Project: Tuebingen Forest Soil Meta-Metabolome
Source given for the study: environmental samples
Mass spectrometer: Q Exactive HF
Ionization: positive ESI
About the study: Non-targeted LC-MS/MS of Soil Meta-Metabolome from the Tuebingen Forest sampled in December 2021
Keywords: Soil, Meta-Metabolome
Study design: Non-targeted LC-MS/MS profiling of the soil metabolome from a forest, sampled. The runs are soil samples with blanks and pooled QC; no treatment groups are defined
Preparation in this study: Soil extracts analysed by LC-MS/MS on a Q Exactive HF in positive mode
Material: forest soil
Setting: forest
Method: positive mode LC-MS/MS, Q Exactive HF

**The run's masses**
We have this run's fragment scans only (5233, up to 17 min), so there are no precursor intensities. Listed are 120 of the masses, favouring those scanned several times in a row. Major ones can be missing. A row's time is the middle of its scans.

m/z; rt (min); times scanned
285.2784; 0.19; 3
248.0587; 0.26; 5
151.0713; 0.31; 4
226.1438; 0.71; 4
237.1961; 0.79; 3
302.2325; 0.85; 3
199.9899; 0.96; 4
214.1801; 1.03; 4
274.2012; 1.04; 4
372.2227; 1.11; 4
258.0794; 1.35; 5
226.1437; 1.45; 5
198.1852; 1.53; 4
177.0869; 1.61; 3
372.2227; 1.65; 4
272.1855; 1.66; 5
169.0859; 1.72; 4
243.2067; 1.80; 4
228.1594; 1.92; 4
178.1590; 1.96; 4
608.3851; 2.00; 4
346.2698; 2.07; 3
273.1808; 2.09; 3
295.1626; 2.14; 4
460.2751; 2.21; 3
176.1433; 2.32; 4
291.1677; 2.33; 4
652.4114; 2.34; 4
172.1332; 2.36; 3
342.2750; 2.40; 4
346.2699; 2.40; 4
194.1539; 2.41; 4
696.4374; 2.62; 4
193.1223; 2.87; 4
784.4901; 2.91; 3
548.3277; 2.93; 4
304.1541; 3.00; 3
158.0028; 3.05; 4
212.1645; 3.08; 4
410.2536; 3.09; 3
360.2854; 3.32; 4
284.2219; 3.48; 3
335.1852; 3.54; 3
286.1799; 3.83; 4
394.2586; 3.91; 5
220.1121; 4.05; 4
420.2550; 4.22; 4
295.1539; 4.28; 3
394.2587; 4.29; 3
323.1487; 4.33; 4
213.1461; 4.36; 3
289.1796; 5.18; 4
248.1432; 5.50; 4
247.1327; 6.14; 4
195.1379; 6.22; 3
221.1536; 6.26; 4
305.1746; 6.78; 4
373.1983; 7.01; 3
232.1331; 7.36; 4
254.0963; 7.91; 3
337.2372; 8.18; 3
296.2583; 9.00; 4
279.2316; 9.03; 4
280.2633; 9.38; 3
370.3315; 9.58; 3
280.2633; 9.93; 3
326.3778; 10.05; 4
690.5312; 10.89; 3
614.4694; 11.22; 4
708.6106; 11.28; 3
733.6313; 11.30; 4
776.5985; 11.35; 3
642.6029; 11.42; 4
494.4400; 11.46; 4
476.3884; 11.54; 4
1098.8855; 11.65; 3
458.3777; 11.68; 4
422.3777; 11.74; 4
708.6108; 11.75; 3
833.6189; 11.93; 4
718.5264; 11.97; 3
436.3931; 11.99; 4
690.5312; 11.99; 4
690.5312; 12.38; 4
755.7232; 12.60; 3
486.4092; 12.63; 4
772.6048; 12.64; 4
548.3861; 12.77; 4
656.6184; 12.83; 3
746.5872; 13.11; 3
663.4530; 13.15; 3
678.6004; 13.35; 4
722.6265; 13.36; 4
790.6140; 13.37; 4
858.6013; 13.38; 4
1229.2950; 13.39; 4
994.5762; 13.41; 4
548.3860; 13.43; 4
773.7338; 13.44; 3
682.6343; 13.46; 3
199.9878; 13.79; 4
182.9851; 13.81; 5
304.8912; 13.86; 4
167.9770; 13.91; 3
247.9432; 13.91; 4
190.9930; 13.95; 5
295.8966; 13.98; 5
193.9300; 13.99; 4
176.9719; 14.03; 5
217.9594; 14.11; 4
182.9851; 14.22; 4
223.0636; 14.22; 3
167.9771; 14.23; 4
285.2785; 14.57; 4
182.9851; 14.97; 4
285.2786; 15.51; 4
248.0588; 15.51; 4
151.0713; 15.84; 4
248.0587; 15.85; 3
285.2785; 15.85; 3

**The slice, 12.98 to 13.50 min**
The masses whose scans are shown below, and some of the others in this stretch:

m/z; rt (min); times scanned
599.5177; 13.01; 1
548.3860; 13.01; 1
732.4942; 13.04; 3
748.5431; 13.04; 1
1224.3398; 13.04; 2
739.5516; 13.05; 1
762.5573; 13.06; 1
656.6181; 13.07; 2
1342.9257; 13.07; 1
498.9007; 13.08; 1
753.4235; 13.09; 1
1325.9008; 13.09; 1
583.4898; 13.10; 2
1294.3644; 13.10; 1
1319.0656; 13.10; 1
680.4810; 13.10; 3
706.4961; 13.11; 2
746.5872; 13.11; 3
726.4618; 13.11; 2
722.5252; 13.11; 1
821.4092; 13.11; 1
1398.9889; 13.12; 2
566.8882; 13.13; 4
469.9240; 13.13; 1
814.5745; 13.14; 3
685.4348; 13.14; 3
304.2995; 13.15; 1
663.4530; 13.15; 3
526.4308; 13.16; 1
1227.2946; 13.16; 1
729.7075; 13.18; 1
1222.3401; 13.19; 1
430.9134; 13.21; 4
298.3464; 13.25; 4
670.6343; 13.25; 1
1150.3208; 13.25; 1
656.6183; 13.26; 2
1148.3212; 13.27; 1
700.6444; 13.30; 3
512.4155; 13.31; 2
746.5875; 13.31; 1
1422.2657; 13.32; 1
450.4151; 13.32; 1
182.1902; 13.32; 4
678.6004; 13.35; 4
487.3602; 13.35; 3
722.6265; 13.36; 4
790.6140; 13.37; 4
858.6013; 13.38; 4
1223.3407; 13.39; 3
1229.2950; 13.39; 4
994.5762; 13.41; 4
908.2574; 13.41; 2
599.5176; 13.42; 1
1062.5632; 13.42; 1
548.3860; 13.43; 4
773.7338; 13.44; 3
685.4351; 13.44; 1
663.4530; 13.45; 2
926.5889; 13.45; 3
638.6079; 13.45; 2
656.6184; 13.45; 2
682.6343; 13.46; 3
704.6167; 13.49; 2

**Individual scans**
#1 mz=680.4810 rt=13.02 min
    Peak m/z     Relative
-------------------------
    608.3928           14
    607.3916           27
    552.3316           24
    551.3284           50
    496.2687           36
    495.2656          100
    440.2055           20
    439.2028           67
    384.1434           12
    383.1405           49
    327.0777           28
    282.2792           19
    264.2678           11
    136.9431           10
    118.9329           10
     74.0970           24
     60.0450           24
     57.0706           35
The ion is C42H67NO4P+.
Peak assignments:
- 607.3916 = C38H56O4P+ (C4H11N lost)
- 551.3284 = C34H48O4P+
- 495.2656 = C30H40O4P+
- 439.2028 = C26H32O4P+
- 383.1405 = C22H24O4P+
- 327.0777 = C18H16O4P+
- 282.2792 = C18H36NO+
- 57.0706 = C4H9+

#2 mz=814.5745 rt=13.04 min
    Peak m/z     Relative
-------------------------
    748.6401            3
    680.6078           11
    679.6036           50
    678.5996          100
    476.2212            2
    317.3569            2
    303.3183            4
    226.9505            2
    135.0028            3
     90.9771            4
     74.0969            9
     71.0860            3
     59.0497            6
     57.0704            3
Fragments with one fitting formula: 74.0969 C4H12N+, 59.0497 C3H7O+. No confident formula. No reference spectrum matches.

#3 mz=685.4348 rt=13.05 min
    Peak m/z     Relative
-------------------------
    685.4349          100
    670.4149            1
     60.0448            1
Likely Tris(2,4-di-tert-butylphenyl)phosphate, CC(C)(C)c1ccc(OP(=O)(Oc2ccc(C(C)(C)C)cc2C(C)(C)C)Oc2ccc(C(C)(C)C)cc2C(C)(C)C)c(C(C)(C)C)c1 (C42H63O4P, [M+Na]+). This ion alone may not settle the call.
Peak assignments:
- 685.4349 = C42H63NaO4P+ (precursor)
- 670.4149 = C41H60NaO4P+•

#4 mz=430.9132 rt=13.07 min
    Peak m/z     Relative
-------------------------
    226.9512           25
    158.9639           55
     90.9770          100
Likely salt cluster ion.

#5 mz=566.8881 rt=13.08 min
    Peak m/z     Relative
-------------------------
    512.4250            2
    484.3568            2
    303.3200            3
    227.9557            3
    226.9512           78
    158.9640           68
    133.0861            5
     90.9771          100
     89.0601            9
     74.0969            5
Likely salt cluster ion.

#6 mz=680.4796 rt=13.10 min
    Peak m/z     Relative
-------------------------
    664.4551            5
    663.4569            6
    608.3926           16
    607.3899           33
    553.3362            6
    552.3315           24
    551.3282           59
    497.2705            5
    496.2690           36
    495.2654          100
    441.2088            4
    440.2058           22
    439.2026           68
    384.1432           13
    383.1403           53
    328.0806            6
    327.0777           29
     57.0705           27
Appears at about the same time as scan 3, and the two masses fit one molecule, C42H63O4P, as [M+Na]+ there and [M+NH4]+ here. Likely Tris(2,4-di-tert-butylphenyl)phosphate, CC(C)(C)c1ccc(OP(=O)(Oc2ccc(C(C)(C)C)cc2C(C)(C)C)Oc2ccc(C(C)(C)C)cc2C(C)(C)C)c(C(C)(C)C)c1 (C42H63O4P, [M+NH4]+).
Peak assignments:
- 551.3282 = C34H48O4P+
- 495.2654 = C30H40O4P+
- 439.2026 = C26H32O4P+
- 383.1403 = C22H24O4P+
- 327.0777 = C18H16O4P+
- 57.0705 = C4H9+ from *C(C)(C)C
Ranked candidates for C42H63O4P [M+NH4]+:
- Tris(2,4-di-tert-butylphenyl)phosphate, CC(C)(C)c1ccc(OP(=O)(Oc2ccc(C(C)(C)C)cc2C(C)(C)C)Oc2ccc(C(C)(C)C)cc2C(C)(C)C)c(C(C)(C)C)c1: 0.85
- not listed: 0.15

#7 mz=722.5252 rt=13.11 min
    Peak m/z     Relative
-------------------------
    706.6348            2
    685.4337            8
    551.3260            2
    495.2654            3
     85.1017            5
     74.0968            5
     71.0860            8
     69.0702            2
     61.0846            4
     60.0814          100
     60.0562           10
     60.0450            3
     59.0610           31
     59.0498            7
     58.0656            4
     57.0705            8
Fragments with one fitting formula: 85.1017 C6H13+, 71.0860 C5H11+. No confident formula. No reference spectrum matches.

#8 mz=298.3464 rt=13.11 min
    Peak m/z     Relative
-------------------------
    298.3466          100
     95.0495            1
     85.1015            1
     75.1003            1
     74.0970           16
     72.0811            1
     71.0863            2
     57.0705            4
The ion is C20H44N+.
Peak assignments:
- 298.3466 = C20H44N+ (precursor)
- 85.1015 = C6H13+
- 74.0970 = C4H12N+
- 72.0811 = C4H10N+
- 71.0863 = C5H11+
- 57.0705 = C4H9+

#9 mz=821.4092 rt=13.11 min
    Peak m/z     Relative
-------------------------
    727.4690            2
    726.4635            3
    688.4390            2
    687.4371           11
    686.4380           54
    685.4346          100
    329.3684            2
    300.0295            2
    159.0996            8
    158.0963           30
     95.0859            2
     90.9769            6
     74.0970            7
Fragments with one fitting formula: 158.0963 C11H12N+, 74.0970 C4H12N+. No confident formula. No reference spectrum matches.

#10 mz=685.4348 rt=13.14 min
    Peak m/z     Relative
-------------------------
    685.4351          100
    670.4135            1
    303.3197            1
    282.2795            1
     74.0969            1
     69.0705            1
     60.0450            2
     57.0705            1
The ion is C42H63NaO4P+. This ion alone may not settle the call.

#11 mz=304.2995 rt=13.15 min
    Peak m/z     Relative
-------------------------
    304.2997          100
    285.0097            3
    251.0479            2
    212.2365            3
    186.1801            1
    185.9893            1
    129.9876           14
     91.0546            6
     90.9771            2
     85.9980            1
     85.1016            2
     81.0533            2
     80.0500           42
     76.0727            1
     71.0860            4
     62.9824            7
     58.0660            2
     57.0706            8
[M]+ of C21H38N: Cetylpyridinium, CCCCCCCCCCCCCCCC[n+]1ccccc1, or an isomer much like it.
Peak assignments:
- 304.2997 = C21H38N+ (precursor)
- 91.0546 = C7H7+
- 85.1016 = C6H13+
- 80.0500 = C5H6N+
- 71.0860 = C5H11+
- 58.0660 = C3H8N+
- 57.0706 = C4H9+

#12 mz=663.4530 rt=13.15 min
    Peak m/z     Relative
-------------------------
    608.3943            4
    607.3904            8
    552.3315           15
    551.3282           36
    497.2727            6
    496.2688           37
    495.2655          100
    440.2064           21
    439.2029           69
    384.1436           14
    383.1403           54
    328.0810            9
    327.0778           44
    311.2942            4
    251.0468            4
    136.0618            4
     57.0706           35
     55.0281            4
Elutes with scan 3, and the two masses fit one molecule, C42H63O4P, as [M+Na]+ there and [M+H]+ here. Level 3: C42H63O4P | [M+H]+ | Tris(2,4-di-tert-butylphenyl)phosphate or isomer | c1c(C(C)(C)C)ccc(OP(=O)(Oc2ccc(C(C)(C)C)cc2C(C)(C)C)Oc2ccc(C(C)(C)C)cc2C(C)(C)C)c1C(C)(C)C.
Peak assignments:
- 607.3904 = C38H56O4P+ (C4H8 lost)
- 551.3282 = C34H48O4P+
- 495.2655 = C30H40O4P+
- 439.2029 = C26H32O4P+
- 383.1403 = C22H24O4P+
- 327.0778 = C18H16O4P+

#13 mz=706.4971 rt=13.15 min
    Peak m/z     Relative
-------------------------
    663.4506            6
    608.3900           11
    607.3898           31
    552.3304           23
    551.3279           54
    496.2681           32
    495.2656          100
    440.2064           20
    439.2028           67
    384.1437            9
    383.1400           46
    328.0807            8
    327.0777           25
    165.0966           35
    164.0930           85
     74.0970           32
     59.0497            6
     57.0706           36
Fragments with one fitting formula: 164.0930 C7H10N5+, 74.0970 C4H12N+, 59.0497 C3H7O+. No confident formula. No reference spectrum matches.

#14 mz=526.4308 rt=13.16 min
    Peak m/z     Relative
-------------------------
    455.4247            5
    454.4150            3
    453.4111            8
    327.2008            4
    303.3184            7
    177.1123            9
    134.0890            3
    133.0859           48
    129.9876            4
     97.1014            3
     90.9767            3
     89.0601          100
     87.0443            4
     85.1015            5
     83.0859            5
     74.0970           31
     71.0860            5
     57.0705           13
Tentative composition C27H60NO8+.
Peak assignments:
- 87.0443 = C4H7O2+
- 85.1015 = C6H13+
- 83.0859 = C6H11+
- 71.0860 = C5H11+
- 57.0705 = C4H9+

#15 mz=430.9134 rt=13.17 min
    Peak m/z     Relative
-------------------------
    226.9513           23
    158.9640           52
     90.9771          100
Likely salt cluster ion.

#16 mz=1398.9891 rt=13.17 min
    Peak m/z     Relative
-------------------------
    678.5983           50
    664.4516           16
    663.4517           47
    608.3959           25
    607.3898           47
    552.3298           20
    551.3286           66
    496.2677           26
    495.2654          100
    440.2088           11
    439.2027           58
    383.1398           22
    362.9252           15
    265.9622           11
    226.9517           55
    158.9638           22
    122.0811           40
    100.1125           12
Fragments with one fitting formula: 122.0811 C4H12NO3+, 100.1125 C6H14N+. No confident formula. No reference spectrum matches.

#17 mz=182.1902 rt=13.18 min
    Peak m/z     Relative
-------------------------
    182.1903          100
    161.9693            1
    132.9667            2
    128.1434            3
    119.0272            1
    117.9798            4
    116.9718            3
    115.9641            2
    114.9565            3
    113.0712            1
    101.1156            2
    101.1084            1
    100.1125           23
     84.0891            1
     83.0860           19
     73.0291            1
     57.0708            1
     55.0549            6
The ion is C12H24N+.
Peak assignments:
- 182.1903 = C12H24N+ (precursor)
- 128.1434 = C8H18N+ (C4H6 lost)
- 100.1125 = C6H14N+ (C6H10 lost)
- 83.0860 = C6H11+ (C6H13N lost)
- 55.0549 = C4H7+

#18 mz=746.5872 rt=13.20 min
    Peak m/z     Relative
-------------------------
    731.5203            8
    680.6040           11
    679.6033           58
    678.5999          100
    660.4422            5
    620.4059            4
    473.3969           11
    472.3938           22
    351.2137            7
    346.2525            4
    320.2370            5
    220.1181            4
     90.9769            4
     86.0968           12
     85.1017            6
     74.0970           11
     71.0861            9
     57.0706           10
Fragments with one fitting formula: 86.0968 C5H12N+, 85.1017 C6H13+, 74.0970 C4H12N+, 71.0861 C5H11+. No confident formula. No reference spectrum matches.

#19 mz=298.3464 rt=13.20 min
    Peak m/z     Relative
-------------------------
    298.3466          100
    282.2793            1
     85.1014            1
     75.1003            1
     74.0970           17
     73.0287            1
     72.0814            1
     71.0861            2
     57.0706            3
The ion is C20H44N+.
Peak assignments:
- 298.3466 = C20H44N+ (precursor)
- 85.1014 = C6H13+
- 74.0970 = C4H12N+
- 72.0814 = C4H10N+
- 71.0861 = C5H11+
- 57.0706 = C4H9+

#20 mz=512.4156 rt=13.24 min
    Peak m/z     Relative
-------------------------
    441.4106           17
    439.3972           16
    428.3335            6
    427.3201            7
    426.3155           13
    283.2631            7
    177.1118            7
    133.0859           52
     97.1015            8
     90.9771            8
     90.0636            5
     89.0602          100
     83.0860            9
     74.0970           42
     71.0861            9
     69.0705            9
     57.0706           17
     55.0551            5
The ion is C26H58NO8+. Class: Organooxygen compounds.
Peak assignments:
- 177.1118 = C8H17O4+
- 97.1015 = C7H13+
- 89.0602 = C4H9O2+
- 83.0860 = C6H11+
- 71.0861 = C5H11+
- 69.0705 = C5H9+
- 57.0706 = C4H9+
- 55.0551 = C4H7+

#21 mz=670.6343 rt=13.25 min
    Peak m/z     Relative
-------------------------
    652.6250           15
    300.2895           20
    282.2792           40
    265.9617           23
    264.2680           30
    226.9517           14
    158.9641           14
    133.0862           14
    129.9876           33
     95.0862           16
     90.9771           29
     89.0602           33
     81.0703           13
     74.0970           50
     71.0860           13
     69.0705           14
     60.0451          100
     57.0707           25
Likely the lipid Cer 41:0;O4 (C41H83NO5, [M+H]+).
Peak assignments:
- 652.6250 = C41H82NO4+ (H2O lost)
- 300.2895 = C18H38NO2+
- 282.2792 = C18H36NO+
- 264.2680 = C18H34N+
- 95.0862 = C7H11+
- 81.0703 = C6H9+
- 74.0970 = C4H12N+
- 71.0860 = C5H11+
- 69.0705 = C5H9+
- 60.0451 = C2H6NO+
- 57.0707 = C4H9+

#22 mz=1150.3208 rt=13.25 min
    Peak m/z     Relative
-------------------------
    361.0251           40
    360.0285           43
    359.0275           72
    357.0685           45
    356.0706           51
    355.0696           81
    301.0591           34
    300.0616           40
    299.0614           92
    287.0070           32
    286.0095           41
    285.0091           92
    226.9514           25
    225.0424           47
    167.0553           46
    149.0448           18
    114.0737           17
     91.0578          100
Likely siloxane background ion.

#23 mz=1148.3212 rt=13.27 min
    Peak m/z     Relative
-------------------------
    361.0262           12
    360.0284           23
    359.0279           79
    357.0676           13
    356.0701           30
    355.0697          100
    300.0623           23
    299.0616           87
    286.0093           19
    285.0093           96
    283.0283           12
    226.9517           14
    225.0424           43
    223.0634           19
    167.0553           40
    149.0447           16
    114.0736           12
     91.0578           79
Likely siloxane background ion.

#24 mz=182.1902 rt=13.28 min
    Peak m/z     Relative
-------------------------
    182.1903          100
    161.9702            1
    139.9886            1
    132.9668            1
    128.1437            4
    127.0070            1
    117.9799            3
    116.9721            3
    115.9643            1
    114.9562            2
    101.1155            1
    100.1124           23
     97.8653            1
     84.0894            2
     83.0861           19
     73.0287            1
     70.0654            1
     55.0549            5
The ion is C12H24N+.
Peak assignments:
- 182.1903 = C12H24N+ (precursor)
- 128.1437 = C8H18N+ (C4H6 lost)
- 100.1124 = C6H14N+ (C6H10 lost)
- 83.0861 = C6H11+ (C6H13N lost)
- 70.0654 = C4H8N+
- 55.0549 = C4H7+

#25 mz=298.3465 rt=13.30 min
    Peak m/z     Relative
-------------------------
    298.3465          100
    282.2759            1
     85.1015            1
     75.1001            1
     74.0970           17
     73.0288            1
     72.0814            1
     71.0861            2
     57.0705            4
The ion is C20H44N+.
Peak assignments:
- 298.3465 = C20H44N+ (precursor)
- 85.1015 = C6H13+
- 74.0970 = C4H12N+
- 72.0814 = C4H10N+
- 71.0861 = C5H11+
- 57.0705 = C4H9+

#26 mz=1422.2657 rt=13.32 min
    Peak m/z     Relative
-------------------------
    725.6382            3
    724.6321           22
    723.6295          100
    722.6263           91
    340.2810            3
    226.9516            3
The ion is C84H170N2NaO12+. This ion alone may not settle the call. Much of the strong signal is not assigned to this ion.

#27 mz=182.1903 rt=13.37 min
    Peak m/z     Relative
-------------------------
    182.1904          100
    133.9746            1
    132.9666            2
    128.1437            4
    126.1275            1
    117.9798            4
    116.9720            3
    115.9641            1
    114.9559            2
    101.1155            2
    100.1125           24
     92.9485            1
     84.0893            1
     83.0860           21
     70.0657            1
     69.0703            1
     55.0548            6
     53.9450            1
The ion is C12H24N+.
Peak assignments:
- 182.1904 = C12H24N+ (precursor)
- 128.1437 = C8H18N+ (C4H6 lost)
- 126.1275 = C8H16N+ (C4H8 lost)
- 100.1125 = C6H14N+ (C6H10 lost)
- 83.0860 = C6H11+ (C6H13N lost)
- 55.0548 = C4H7+

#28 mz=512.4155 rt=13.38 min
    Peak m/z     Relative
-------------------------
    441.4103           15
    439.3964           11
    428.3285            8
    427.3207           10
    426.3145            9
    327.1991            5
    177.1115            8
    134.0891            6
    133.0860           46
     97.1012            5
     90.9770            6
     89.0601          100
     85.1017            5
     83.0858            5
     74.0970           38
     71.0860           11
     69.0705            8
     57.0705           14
The ion is C26H58NO8+.
Peak assignments:
- 177.1115 = C8H17O4+
- 97.1012 = C7H13+
- 89.0601 = C4H9O2+
- 85.1017 = C6H13+
- 83.0858 = C6H11+
- 71.0860 = C5H11+
- 69.0705 = C5H9+
- 57.0705 = C4H9+

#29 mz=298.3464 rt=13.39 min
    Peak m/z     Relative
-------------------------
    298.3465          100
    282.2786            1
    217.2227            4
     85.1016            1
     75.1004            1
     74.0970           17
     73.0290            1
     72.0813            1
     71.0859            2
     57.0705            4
The ion is C20H44N+. Class: Organonitrogen compounds.
Peak assignments:
- 298.3465 = C20H44N+ (precursor)
- 85.1016 = C6H13+
- 74.0970 = C4H12N+
- 72.0813 = C4H10N+
- 71.0859 = C5H11+
- 57.0705 = C4H9+

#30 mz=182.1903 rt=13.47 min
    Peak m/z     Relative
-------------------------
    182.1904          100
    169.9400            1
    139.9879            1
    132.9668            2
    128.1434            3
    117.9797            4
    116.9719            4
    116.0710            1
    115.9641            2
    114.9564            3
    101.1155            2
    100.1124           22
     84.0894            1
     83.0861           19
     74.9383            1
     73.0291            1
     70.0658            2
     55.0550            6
The ion is C12H24N+. Class: Organonitrogen compounds.
Peak assignments:
- 182.1904 = C12H24N+ (precursor)
- 128.1434 = C8H18N+ (C4H6 lost)
- 100.1124 = C6H14N+ (C6H10 lost)
- 83.0861 = C6H11+ (C6H13N lost)
- 70.0658 = C4H8N+
- 55.0550 = C4H7+

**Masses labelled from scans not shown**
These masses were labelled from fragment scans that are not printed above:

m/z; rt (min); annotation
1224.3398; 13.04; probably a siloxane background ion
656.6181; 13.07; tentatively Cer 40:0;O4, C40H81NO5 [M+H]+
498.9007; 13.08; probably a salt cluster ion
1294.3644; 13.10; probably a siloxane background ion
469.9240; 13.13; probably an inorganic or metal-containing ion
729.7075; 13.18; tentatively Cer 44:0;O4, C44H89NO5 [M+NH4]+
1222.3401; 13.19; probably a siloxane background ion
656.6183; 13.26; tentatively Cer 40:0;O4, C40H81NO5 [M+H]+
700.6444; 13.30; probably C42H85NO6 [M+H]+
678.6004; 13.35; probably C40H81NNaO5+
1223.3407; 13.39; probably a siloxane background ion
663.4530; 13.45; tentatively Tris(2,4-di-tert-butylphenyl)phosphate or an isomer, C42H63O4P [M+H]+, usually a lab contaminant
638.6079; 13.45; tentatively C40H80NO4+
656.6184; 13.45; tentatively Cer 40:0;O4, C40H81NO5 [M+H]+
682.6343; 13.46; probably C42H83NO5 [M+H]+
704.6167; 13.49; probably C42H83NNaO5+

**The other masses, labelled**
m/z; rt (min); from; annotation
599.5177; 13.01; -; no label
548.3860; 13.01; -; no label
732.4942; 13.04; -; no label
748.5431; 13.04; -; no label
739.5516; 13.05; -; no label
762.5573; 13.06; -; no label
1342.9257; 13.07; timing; probably [2M+NH4]+ of the molecule that gives 680.4810 (likely Tris(2,4-di-tert-butylphenyl)phosphate), usually a lab contaminant
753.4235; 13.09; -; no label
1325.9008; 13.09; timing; probably [2M+H]+ of the molecule that gives 680.4810 (likely Tris(2,4-di-tert-butylphenyl)phosphate), usually a lab contaminant
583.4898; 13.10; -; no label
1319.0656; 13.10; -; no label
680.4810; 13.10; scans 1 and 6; likely Tris(2,4-di-tert-butylphenyl)phosphate, C42H63O4P [M+NH4]+, usually a lab contaminant
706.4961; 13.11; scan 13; no label
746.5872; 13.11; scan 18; no label
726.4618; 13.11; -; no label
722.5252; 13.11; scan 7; no label
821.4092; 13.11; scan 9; no label
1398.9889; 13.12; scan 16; no label
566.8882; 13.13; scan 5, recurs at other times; probably a salt cluster ion (perhaps background, or a peak's tail)
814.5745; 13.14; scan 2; no label
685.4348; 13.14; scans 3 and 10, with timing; probably [M+Na]+ of the molecule that gives 680.4810 (likely Tris(2,4-di-tert-butylphenyl)phosphate), usually a lab contaminant
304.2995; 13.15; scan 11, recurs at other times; Cetylpyridinium or an isomer, C21H38N [M]+, usually a lab contaminant (perhaps background, or a peak's tail)
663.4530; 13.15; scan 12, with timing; probably [M+H]+ of the molecule that gives 680.4810 (likely Tris(2,4-di-tert-butylphenyl)phosphate), usually a lab contaminant
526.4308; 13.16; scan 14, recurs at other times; tentatively C27H60NO8+ (perhaps background, or a peak's tail)
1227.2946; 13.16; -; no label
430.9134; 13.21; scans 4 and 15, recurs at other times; probably a salt cluster ion (perhaps background, or a peak's tail)
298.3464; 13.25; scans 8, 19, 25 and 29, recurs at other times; C20H44N+ (perhaps background, or a peak's tail)
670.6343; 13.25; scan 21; likely Cer 41:0;O4, C41H83NO5 [M+H]+
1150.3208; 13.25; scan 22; probably a siloxane background ion
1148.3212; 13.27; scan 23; probably a siloxane background ion
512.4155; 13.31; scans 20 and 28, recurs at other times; C26H58NO8+ (perhaps background, or a peak's tail)
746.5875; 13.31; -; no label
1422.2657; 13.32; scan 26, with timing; probably [2M+Na]+ of the molecule that gives 700.6444 (C42H85NO6)
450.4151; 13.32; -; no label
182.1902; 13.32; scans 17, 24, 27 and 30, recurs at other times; C12H24N+ (perhaps background, or a peak's tail)
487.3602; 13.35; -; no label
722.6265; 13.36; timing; probably [M+Na]+ of the molecule that gives 700.6444 (C42H85NO6)
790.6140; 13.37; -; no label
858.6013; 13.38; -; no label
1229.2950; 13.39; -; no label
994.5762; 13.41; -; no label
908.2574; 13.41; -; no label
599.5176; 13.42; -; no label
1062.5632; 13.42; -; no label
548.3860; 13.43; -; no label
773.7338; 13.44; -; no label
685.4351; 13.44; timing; probably [M+Na]+ of the molecule that gives 663.4530 (tentatively Tris(2,4-di-tert-butylphenyl)phosphate or an isomer), usually a lab contaminant
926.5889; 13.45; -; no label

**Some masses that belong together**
- At 13.10 min, 5 masses probably come from one molecule, likely Tris(2,4-di-tert-butylphenyl)phosphate (C42H63O4P), usually a lab contaminant: 680.4810 [M+NH4]+, 663.4530 [M+H]+, 685.4348 [M+Na]+, 1325.9008 [2M+H]+ and 1342.9257 [2M+NH4]+.
- At 13.30 min, 3 masses probably come from one molecule, C42H85NO6: 700.6444 [M+H]+, 722.6265 [M+Na]+ and 1422.2657 [2M+Na]+.
- At 13.45 min, 2 masses probably come from one molecule, tentatively Tris(2,4-di-tert-butylphenyl)phosphate or an isomer (C42H63O4P), usually a lab contaminant: 663.4530 [M+H]+ and 685.4351 [M+Na]+.